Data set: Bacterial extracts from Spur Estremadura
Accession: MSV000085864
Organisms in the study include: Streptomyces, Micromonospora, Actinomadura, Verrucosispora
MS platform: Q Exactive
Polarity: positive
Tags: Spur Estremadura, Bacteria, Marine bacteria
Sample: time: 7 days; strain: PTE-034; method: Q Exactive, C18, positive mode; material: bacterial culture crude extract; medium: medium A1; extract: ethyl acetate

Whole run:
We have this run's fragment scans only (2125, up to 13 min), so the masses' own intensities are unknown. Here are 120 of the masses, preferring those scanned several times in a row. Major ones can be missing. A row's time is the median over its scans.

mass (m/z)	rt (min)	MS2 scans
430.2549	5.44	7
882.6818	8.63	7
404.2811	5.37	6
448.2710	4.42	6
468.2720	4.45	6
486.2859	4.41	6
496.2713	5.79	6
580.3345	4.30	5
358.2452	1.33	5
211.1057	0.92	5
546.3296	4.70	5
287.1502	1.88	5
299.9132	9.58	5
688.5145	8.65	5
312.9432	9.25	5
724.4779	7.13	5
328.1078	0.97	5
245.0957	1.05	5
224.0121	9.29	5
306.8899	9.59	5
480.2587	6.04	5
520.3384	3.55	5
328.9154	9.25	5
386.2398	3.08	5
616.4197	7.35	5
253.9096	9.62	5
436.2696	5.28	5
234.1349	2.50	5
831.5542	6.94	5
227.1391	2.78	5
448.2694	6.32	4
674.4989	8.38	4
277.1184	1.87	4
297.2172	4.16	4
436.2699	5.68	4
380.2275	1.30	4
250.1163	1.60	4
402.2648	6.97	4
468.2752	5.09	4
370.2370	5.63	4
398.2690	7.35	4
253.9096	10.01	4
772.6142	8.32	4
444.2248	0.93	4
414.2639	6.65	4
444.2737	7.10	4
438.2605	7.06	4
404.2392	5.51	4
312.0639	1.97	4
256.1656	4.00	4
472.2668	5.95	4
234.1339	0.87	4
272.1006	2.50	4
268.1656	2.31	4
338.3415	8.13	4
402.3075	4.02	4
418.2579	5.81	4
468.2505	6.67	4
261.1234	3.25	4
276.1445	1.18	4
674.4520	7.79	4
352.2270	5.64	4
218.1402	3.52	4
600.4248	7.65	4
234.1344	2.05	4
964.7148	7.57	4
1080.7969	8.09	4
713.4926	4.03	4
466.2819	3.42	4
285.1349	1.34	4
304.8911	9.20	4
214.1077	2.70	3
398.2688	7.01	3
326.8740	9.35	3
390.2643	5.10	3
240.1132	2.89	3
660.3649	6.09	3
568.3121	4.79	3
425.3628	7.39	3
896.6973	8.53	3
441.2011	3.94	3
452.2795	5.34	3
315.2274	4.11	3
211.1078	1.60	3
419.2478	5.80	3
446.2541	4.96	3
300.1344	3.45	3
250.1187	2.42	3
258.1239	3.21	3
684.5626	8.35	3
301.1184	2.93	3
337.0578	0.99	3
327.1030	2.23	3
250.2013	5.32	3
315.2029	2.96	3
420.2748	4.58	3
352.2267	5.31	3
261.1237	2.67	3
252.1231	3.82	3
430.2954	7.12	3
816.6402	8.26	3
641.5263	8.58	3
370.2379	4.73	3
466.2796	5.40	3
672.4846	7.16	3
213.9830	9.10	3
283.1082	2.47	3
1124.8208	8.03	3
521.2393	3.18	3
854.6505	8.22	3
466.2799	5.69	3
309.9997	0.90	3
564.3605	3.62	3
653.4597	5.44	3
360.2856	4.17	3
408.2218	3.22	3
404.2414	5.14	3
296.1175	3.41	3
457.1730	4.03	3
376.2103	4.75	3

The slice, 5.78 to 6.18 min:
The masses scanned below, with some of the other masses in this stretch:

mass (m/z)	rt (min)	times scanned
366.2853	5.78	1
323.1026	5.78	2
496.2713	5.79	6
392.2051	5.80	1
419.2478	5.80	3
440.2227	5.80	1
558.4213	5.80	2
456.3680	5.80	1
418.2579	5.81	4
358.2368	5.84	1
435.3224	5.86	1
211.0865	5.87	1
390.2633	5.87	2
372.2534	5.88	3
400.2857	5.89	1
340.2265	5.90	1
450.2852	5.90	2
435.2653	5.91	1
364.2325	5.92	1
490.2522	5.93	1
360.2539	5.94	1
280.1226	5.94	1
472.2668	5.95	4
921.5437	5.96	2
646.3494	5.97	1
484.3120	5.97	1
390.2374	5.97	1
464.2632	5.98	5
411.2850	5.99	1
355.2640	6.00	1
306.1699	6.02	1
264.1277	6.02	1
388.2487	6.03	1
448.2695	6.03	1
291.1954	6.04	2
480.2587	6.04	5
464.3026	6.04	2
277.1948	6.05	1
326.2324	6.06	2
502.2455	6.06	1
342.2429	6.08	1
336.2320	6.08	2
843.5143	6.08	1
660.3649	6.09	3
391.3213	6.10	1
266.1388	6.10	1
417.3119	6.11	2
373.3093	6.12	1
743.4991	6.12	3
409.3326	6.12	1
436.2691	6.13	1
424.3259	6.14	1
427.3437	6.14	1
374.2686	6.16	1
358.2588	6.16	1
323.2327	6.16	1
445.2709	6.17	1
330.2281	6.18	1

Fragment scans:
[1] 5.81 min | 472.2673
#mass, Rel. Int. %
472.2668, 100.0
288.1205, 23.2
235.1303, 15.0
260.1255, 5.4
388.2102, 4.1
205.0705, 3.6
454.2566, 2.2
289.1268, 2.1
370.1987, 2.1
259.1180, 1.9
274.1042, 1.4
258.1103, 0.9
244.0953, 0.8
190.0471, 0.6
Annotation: Ion C25H39NNaO6+, likely [M+Na]+ of C25H39NO6; structure open. Likely class: Prenol lipids.
Peaks: 205.0705 C8H13O6+; 235.1303 C12H20NaO3+; 258.1103 C13H17NNaO3+; 259.1180 C12H19O6+; 260.1255 C13H19NNaO3+; 274.1042 C13H17NNaO4+; 288.1205 C14H19NNaO4+; 370.1987 C20H29NNaO4+; 454.2566 C25H37NNaO5+; 472.2668 C25H39NNaO6+ (precursor)

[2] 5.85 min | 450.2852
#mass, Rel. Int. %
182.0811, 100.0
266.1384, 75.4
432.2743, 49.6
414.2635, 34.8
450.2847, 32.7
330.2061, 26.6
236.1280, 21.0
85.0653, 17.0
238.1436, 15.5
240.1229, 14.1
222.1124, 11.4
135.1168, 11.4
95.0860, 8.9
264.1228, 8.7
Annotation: The ion is C25H40NO6+. Likely class: Prenol lipids.
Peaks: 85.0653 C5H9O+; 95.0860 C7H11+; 135.1168 C10H15+; 182.0811 C9H12NO3+; 222.1124 C12H16NO3+; 236.1280 C13H18NO3+; 238.1436 C13H20NO3+; 240.1229 C12H18NO4+; 264.1228 C14H18NO4+; 266.1384 C14H20NO4+; 330.2061 C20H28NO3+; 414.2635 C25H36NO4+; 432.2743 C25H38NO5+; 450.2847 C25H40NO6+ (precursor)

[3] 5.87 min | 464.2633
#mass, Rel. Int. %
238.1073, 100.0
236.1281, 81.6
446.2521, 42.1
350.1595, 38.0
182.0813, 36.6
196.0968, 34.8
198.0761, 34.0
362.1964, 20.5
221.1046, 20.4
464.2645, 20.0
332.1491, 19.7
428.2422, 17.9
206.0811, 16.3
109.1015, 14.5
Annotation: Tentative composition C25H38NO7+.
Peaks: 109.1015 C8H13+; 182.0813 C9H12NO3+; 196.0968 C10H14NO3+; 198.0761 C9H12NO4+; 206.0811 C11H12NO3+; 221.1046 C12H15NO3+•; 236.1281 C13H18NO3+; 238.1073 C12H16NO4+; 332.1491 C18H22NO5+; 350.1595 C18H24NO6+; 362.1964 C20H28NO5+; 428.2422 C25H34NO5+; 446.2521 C25H36NO6+; 464.2645 C25H38NO7+ (precursor)

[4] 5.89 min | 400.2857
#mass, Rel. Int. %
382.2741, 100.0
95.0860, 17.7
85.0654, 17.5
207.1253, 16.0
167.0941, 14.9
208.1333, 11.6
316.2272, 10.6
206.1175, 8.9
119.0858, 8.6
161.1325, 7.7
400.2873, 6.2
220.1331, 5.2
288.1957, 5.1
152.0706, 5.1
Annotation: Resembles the [M+H]+ spectrum of Piericidin-A1-CD (CC=C(C)C(O)C(C)C=C(C)C=CCC(C)=CCc1[nH]c(OC)c(OC)c(=O)c1C, m/z 416.2795); the precursor differs by -O. That gives C25H37NO3 ([M+H]+). Treat the relationship as a lead only.
Peaks: 119.0858 C9H11+; 152.0706 C8H10NO2+; 161.1325 C12H17+; 206.1175 C12H16NO2+; 207.1253 C12H17NO2+•; 208.1333 C12H18NO2+; 220.1331 C13H18NO2+; 288.1957 C18H26NO2+; 316.2272 C20H30NO2+; 382.2741 C25H36NO2+; 400.2873 C25H38NO3+ (precursor)

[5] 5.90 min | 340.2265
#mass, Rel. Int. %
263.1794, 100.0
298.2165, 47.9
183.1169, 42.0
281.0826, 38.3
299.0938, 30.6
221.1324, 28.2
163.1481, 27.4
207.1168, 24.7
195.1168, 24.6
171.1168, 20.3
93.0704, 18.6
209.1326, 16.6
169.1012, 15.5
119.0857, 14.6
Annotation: Tentative composition C22H30NO2+.
Peaks: 93.0704 C7H9+; 119.0857 C9H11+; 163.1481 C12H19+; 169.1012 C13H13+; 171.1168 C13H15+; 183.1169 C14H15+; 195.1168 C15H15+; 207.1168 C16H15+; 209.1326 C16H17+; 221.1324 C17H17+; 263.1794 C20H23+; 298.2165 C20H28NO+

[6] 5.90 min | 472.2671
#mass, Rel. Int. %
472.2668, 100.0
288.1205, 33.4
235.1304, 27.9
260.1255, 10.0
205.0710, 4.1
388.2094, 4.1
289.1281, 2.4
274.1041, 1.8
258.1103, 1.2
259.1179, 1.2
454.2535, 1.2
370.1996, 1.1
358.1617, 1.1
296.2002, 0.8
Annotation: Ion C25H39NNaO6+, likely [M+Na]+ of C25H39NO6; structure open. Likely class: Prenol lipids.
Peaks: 205.0710 C8H13O6+; 235.1304 C12H20NaO3+; 260.1255 C13H19NNaO3+; 274.1041 C13H17NNaO4+; 288.1205 C14H19NNaO4+; 388.2094 C20H31NNaO5+; 472.2668 C25H39NNaO6+ (precursor)

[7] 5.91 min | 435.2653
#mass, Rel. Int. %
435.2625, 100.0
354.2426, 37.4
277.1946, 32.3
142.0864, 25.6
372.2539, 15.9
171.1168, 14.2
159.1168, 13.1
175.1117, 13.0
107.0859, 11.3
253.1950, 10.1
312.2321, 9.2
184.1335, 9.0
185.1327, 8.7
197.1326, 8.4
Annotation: Tentative composition C27H35N2O3+.
Structure candidates for C27H34N2O3 [M+H]+, most likely first: CC(C)c1ccc2c(c1)CCC1C(C)(CNC(=O)c3cccc(C(=O)O)n3)CCCC21C: 8%; CC(C)c1ccc2c(c1)CCC1C(C)(CN=Cc3cc([N+](=O)[O-])ccc3O)CCCC21C: 6%; CC(C)c1ccc2c(c1)CCC1C(C)(CNc3ccc(C=O)cc3[N+](=O)[O-])CCCC21C: 5%; none of these: 81%
Peaks: 107.0859 C8H11+; 142.0864 C7H12NO2+; 159.1168 C12H15+; 171.1168 C13H15+; 175.1117 C12H15O+; 184.1335 C10H18NO2+; 185.1327 C14H17+; 197.1326 C15H17+; 253.1950 C19H25+; 277.1946 C21H25+; 312.2321 C21H30NO+; 354.2426 C23H32NO2+; 435.2625 C27H35N2O3+ (precursor)

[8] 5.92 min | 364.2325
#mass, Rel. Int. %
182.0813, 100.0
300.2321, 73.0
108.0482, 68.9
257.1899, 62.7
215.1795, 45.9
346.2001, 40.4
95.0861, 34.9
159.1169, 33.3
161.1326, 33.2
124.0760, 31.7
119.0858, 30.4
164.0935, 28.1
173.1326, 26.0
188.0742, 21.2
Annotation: Low-mass fragments fit 173.1326 C13H17+, 161.1326 C12H17+, 159.1169 C12H15+, 119.0858 C9H11+, 95.0861 C7H11+. Formula: undetermined. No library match.

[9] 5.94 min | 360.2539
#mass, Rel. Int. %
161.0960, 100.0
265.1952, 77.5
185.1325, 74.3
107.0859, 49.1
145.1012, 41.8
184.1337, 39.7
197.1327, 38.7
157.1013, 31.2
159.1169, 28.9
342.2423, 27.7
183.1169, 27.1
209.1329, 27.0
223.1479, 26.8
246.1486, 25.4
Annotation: Ion C22H34NO3+, likely [M+H]+ of C22H33NO3; structure open.
Peaks: 107.0859 C8H11+; 145.1012 C11H13+; 157.1013 C12H13+; 159.1169 C12H15+; 161.0960 C11H13O+; 183.1169 C14H15+; 184.1337 C10H18NO2+; 185.1325 C14H17+; 197.1327 C15H17+; 246.1486 C15H20NO2+; 265.1952 C20H25+; 342.2423 C22H32NO2+

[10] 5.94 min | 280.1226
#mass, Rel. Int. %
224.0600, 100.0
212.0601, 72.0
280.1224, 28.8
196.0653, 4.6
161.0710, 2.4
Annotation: Tentative composition C12H18N5OS+.
Peaks: 196.0653 C7H10N5S+; 212.0601 C7H10N5OS+; 224.0600 C8H10N5OS+; 280.1224 C12H18N5OS+ (precursor)

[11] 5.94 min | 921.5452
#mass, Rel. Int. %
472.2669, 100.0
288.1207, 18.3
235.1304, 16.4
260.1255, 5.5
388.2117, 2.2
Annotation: Comes out with scan 1, and together they fit one molecule, C25H39NO6, as [M+Na]+ there and [2M+Na]+ here. So this ion is probably C50H78N2NaO12+.
Peaks: 260.1255 C13H19NNaO3+; 288.1207 C14H19NNaO4+

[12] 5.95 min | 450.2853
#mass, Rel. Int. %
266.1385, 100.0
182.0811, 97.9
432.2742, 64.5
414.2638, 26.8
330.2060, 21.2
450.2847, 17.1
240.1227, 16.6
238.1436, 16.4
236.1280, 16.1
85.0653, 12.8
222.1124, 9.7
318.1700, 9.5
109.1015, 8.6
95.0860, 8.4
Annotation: The ion is C25H40NO6+. Likely class: Prenol lipids.
Peaks: 85.0653 C5H9O+; 95.0860 C7H11+; 109.1015 C8H13+; 182.0811 C9H12NO3+; 222.1124 C12H16NO3+; 236.1280 C13H18NO3+; 238.1436 C13H20NO3+; 240.1227 C12H18NO4+; 266.1385 C14H20NO4+; 318.1700 C18H24NO4+; 330.2060 C20H28NO3+; 414.2638 C25H36NO4+; 432.2742 C25H38NO5+; 450.2847 C25H40NO6+ (precursor)

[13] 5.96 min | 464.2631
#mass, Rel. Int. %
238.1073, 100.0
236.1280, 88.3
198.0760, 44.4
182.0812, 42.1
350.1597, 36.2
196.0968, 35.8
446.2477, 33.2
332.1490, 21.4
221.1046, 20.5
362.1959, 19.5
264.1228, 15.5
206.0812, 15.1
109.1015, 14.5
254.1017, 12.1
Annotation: Tentative composition C25H38NO7+.
Peaks: 109.1015 C8H13+; 182.0812 C9H12NO3+; 196.0968 C10H14NO3+; 198.0760 C9H12NO4+; 206.0812 C11H12NO3+; 221.1046 C12H15NO3+•; 236.1280 C13H18NO3+; 238.1073 C12H16NO4+; 254.1017 C12H16NO5+; 264.1228 C14H18NO4+; 332.1490 C18H22NO5+; 350.1597 C18H24NO6+; 362.1959 C20H28NO5+

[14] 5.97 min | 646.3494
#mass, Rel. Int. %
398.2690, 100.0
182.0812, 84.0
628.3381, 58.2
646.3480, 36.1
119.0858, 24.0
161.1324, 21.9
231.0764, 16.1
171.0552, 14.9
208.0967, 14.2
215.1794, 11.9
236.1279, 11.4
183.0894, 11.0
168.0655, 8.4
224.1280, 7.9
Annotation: Tentative composition C37H48N3O7+.
Peaks: 119.0858 C9H11+; 161.1324 C12H17+; 168.0655 C8H10NO3+; 171.0552 C10H7N2O+; 182.0812 C9H12NO3+; 183.0894 C9H13NO3+•; 208.0967 C11H14NO3+; 215.1794 C16H23+; 224.1280 C12H18NO3+; 231.0764 C12H11N2O3+; 236.1279 C13H18NO3+; 398.2690 C25H36NO3+; 628.3381 C37H46N3O6+; 646.3480 C37H48N3O7+ (precursor)

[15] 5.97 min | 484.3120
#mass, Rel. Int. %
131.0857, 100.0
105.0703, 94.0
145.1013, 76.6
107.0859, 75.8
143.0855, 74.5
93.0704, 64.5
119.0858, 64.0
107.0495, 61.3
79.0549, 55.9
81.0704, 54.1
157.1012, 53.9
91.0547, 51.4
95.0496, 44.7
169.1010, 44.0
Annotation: Low-mass fragments fit 169.1010 C13H13+, 157.1012 C12H13+, 145.1013 C11H13+, 143.0855 C11H11+, 131.0857 C10H11+, 119.0858 C9H11+, 107.0859 C8H11+, 105.0703 C8H9+, 95.0496 C6H7O+, 93.0704 C7H9+, 91.0547 C7H7+, 81.0704 C6H9+, 79.0549 C6H7+. Tentative formulas, best first: C22H46NO10+, score 0.46. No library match.

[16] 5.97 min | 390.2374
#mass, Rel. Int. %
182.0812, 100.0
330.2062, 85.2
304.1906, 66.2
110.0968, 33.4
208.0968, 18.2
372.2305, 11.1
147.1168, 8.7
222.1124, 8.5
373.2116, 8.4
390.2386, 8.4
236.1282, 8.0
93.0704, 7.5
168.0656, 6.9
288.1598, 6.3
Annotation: Tentative formulas, best first: C21H32N3O4+, score 0.62. If right, neutral C21H31N3O4, [M+H]+. Under C21H32N3O4+: assigned ions: 373.2116 C21H29N2O4+, 372.2305 C21H30N3O3+, 330.2062 C20H28NO3+, 304.1906 C18H26NO3+, 288.1598 C17H22NO3+, 236.1282 C13H18NO3+, 222.1124 C12H16NO3+, 208.0968 C11H14NO3+, 182.0812 C9H12NO3+, 168.0656 C8H10NO3+, 147.1168 C11H15+, 110.0968 C7H12N+, 93.0704 C7H9+. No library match.

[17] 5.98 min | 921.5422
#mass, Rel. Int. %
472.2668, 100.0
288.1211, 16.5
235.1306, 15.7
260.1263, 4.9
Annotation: Elutes with scan 1, and the two masses fit one molecule, C25H39NO6, as [M+Na]+ there and [2M+Na]+ here. So this ion is probably C50H78N2NaO12+.
Peaks: 260.1263 C13H19NNaO3+; 288.1211 C14H19NNaO4+

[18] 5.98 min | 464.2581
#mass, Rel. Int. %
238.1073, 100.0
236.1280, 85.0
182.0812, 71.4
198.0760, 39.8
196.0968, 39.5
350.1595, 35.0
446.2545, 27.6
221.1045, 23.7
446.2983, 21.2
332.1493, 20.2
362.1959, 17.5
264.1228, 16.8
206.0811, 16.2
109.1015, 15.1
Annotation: Low-mass fragments fit 109.1015 C8H13+. Tentative formulas, best first: C24H38N3O4S+, score 0.09. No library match.

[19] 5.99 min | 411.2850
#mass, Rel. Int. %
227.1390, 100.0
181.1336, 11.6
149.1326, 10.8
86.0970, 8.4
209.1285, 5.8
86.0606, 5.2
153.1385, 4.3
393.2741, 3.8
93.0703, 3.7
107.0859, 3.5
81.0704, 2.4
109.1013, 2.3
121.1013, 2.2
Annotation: Formula only (level 4): C22H38N2O5, [M+H]+.
Peaks: 86.0606 C4H8NO+; 86.0970 C5H12N+; 149.1326 C11H17+; 153.1385 C9H17N2+; 181.1336 C10H17N2O+; 209.1285 C11H17N2O2+; 227.1390 C11H19N2O3+

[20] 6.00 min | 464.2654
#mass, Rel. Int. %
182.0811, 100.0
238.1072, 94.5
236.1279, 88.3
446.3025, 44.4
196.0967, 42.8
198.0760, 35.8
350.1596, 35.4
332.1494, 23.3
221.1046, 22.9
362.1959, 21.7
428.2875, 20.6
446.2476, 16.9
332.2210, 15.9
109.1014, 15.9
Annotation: Tentative composition C25H38NO7+.
Peaks: 109.1014 C8H13+; 182.0811 C9H12NO3+; 196.0967 C10H14NO3+; 198.0760 C9H12NO4+; 221.1046 C12H15NO3+•; 236.1279 C13H18NO3+; 238.1072 C12H16NO4+; 332.1494 C18H22NO5+; 332.2210 C20H30NO3+; 350.1596 C18H24NO6+; 362.1959 C20H28NO5+

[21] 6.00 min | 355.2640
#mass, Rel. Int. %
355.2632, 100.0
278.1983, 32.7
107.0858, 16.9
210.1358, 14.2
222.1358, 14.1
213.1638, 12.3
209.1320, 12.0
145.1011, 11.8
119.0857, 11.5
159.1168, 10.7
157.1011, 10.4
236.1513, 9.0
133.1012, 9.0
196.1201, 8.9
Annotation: Tentative composition C24H35O2+.
Peaks: 107.0858 C8H11+; 119.0857 C9H11+; 133.1012 C10H13+; 145.1011 C11H13+; 157.1011 C12H13+; 159.1168 C12H15+; 209.1320 C16H17+; 213.1638 C16H21+; 355.2632 C24H35O2+ (precursor)

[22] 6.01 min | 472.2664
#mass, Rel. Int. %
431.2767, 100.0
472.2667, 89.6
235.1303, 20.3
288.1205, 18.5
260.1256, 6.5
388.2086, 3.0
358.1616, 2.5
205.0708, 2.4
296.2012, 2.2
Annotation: The ion is C25H39NNaO6+. A better scan would help confirm this.

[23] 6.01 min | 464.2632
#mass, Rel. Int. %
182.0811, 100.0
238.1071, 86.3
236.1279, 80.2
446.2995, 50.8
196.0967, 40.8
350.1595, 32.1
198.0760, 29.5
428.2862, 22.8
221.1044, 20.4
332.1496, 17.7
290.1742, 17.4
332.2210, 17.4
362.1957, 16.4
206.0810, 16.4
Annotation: Tentative composition C25H38NO7+.
Peaks: 182.0811 C9H12NO3+; 196.0967 C10H14NO3+; 198.0760 C9H12NO4+; 206.0810 C11H12NO3+; 221.1044 C12H15NO3+•; 236.1279 C13H18NO3+; 238.1071 C12H16NO4+; 290.1742 C17H24NO3+; 332.1496 C18H22NO5+; 332.2210 C20H30NO3+; 350.1595 C18H24NO6+; 362.1957 C20H28NO5+

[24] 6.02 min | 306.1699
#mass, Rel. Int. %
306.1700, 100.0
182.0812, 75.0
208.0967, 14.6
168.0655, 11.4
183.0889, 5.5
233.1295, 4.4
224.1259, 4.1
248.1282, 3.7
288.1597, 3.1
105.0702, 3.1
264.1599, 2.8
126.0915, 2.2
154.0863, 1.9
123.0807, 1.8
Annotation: Tentative composition C17H24NO4+.
Peaks: 105.0702 C8H9+; 168.0655 C8H10NO3+; 182.0812 C9H12NO3+; 208.0967 C11H14NO3+; 248.1282 C14H18NO3+; 288.1597 C17H22NO3+; 306.1700 C17H24NO4+ (precursor)

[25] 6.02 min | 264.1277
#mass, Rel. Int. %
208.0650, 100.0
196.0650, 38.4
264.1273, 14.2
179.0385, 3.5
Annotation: Ion C12H18N5S+, likely [M+H]+ of C12H17N5S; structure open. Likely class: Imidazopyrimidines.
Structure candidates for C12H17N5S [M+H]+, most likely first: CSc1nc(NCC=C(C)C)c2ncn(C)c2n1: 50%; CSc1nc(NCC=C(C)C)c2c(ncn2C)n1: 9%; CSc1nc(NCC=C(C)C)c2n[nH]c(C)c2n1: 3%; none of these: 38%
Peaks: 196.0650 C7H10N5S+; 208.0650 C8H10N5S+; 264.1273 C12H18N5S+ (precursor)

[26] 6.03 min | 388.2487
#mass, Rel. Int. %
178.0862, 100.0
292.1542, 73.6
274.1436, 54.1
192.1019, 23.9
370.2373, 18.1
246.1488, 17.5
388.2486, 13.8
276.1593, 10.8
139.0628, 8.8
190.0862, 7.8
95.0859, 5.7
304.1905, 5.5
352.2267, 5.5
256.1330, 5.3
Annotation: Ion C23H34NO4+, likely [M+H]+ of C23H33NO4; structure open.
Peaks: 95.0859 C7H11+; 178.0862 C10H12NO2+; 190.0862 C11H12NO2+; 192.1019 C11H14NO2+; 246.1488 C15H20NO2+; 256.1330 C16H18NO2+; 274.1436 C16H20NO3+; 276.1593 C16H22NO3+; 292.1542 C16H22NO4+; 304.1905 C18H26NO3+; 352.2267 C23H30NO2+; 370.2373 C23H32NO3+; 388.2486 C23H34NO4+ (precursor)

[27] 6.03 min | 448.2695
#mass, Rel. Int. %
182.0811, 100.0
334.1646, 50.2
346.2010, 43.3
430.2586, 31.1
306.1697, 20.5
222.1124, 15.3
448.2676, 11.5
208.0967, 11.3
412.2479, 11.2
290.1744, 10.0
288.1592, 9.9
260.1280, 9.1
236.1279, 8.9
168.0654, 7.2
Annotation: Ion C25H38NO6+, likely [M+H]+ of C25H37NO6; structure open.
Peaks: 168.0654 C8H10NO3+; 182.0811 C9H12NO3+; 208.0967 C11H14NO3+; 222.1124 C12H16NO3+; 236.1279 C13H18NO3+; 260.1280 C15H18NO3+; 288.1592 C17H22NO3+; 290.1744 C17H24NO3+; 306.1697 C17H24NO4+; 334.1646 C18H24NO5+; 346.2010 C20H28NO4+; 412.2479 C25H34NO4+; 430.2586 C25H36NO5+; 448.2676 C25H38NO6+ (precursor)

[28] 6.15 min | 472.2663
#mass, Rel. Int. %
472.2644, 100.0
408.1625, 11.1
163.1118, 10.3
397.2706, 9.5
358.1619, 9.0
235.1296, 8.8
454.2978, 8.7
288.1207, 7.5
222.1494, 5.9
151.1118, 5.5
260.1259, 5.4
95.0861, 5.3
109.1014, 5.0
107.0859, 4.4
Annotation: Ion C25H39NNaO6+, likely [M+Na]+ of C25H39NO6; structure open. Likely class: Prenol lipids. Another ion of the same compound would help confirm this.
Peaks: 95.0861 C7H11+; 107.0859 C8H11+; 109.1014 C8H13+; 151.1118 C10H15O+; 163.1118 C11H15O+; 222.1494 C13H20NO2+; 235.1296 C12H20NaO3+; 260.1259 C13H19NNaO3+; 288.1207 C14H19NNaO4+; 358.1619 C18H25NNaO5+; 397.2706 C24H38NaO3+; 472.2644 C25H39NNaO6+ (precursor)

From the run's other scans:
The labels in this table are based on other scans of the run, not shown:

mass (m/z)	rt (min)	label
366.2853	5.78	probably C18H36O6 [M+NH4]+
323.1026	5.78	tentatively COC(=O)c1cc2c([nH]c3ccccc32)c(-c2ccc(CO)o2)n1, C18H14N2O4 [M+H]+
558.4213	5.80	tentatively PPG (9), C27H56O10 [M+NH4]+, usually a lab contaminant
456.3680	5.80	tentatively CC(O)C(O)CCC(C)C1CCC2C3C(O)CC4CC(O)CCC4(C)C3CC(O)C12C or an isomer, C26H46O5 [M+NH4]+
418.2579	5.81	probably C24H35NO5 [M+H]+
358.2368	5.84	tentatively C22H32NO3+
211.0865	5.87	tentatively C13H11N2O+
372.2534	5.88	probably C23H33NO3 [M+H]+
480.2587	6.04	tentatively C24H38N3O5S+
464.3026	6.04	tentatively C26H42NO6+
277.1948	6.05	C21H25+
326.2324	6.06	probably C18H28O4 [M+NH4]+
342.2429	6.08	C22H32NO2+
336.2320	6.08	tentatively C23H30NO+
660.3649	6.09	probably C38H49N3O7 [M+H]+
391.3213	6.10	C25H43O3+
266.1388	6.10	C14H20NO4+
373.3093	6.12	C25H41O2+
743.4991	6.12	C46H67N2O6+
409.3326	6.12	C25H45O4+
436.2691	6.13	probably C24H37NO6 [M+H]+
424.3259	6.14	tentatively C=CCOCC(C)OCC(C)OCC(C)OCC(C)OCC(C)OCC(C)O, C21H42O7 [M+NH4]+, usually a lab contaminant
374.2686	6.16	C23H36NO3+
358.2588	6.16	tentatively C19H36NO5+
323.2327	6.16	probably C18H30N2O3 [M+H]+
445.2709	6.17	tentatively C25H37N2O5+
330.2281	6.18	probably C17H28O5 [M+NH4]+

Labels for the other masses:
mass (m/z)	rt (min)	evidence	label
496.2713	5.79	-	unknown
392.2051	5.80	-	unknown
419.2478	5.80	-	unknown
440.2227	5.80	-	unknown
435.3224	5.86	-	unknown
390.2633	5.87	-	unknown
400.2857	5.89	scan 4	probably C25H37NO3 [M+H]+
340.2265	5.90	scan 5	tentatively C22H30NO2+
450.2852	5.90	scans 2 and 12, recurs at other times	C25H40NO6+ (perhaps background, or a peak's tail)
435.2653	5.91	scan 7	tentatively C27H35N2O3+
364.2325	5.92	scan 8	unknown
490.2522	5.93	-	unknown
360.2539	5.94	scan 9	probably C22H33NO3 [M+H]+
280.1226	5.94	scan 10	tentatively C12H18N5OS+
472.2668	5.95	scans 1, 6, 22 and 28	probably C25H39NO6 [M+Na]+
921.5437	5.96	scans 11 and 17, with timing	probably [2M+Na]+ of the molecule that gives 472.2668 (C25H39NO6)
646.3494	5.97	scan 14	tentatively C37H48N3O7+
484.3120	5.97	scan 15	unknown
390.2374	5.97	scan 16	unknown
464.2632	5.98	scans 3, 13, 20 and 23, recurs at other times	tentatively C25H38NO7+ (perhaps background, or a peak's tail)
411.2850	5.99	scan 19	probably C22H38N2O5 [M+H]+
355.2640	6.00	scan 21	tentatively C24H35O2+
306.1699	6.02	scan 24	tentatively C17H24NO4+
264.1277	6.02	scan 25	probably C12H17N5S [M+H]+
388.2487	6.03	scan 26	probably C23H33NO4 [M+H]+
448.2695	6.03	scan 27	probably C25H37NO6 [M+H]+
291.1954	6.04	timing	probably [M+H-H2O]+ of the molecule that gives 326.2324 (C18H28O4)
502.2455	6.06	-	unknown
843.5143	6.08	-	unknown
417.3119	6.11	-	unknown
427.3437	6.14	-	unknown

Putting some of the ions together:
- At 5.95 min, 2 masses probably come from one molecule, C25H39NO6: 472.2668 [M+Na]+ and 921.5437 [2M+Na]+.
- At 6.06 min, 2 masses probably come from one molecule, C18H28O4: 326.2324 [M+NH4]+ and 291.1954 [M+H-H2O]+.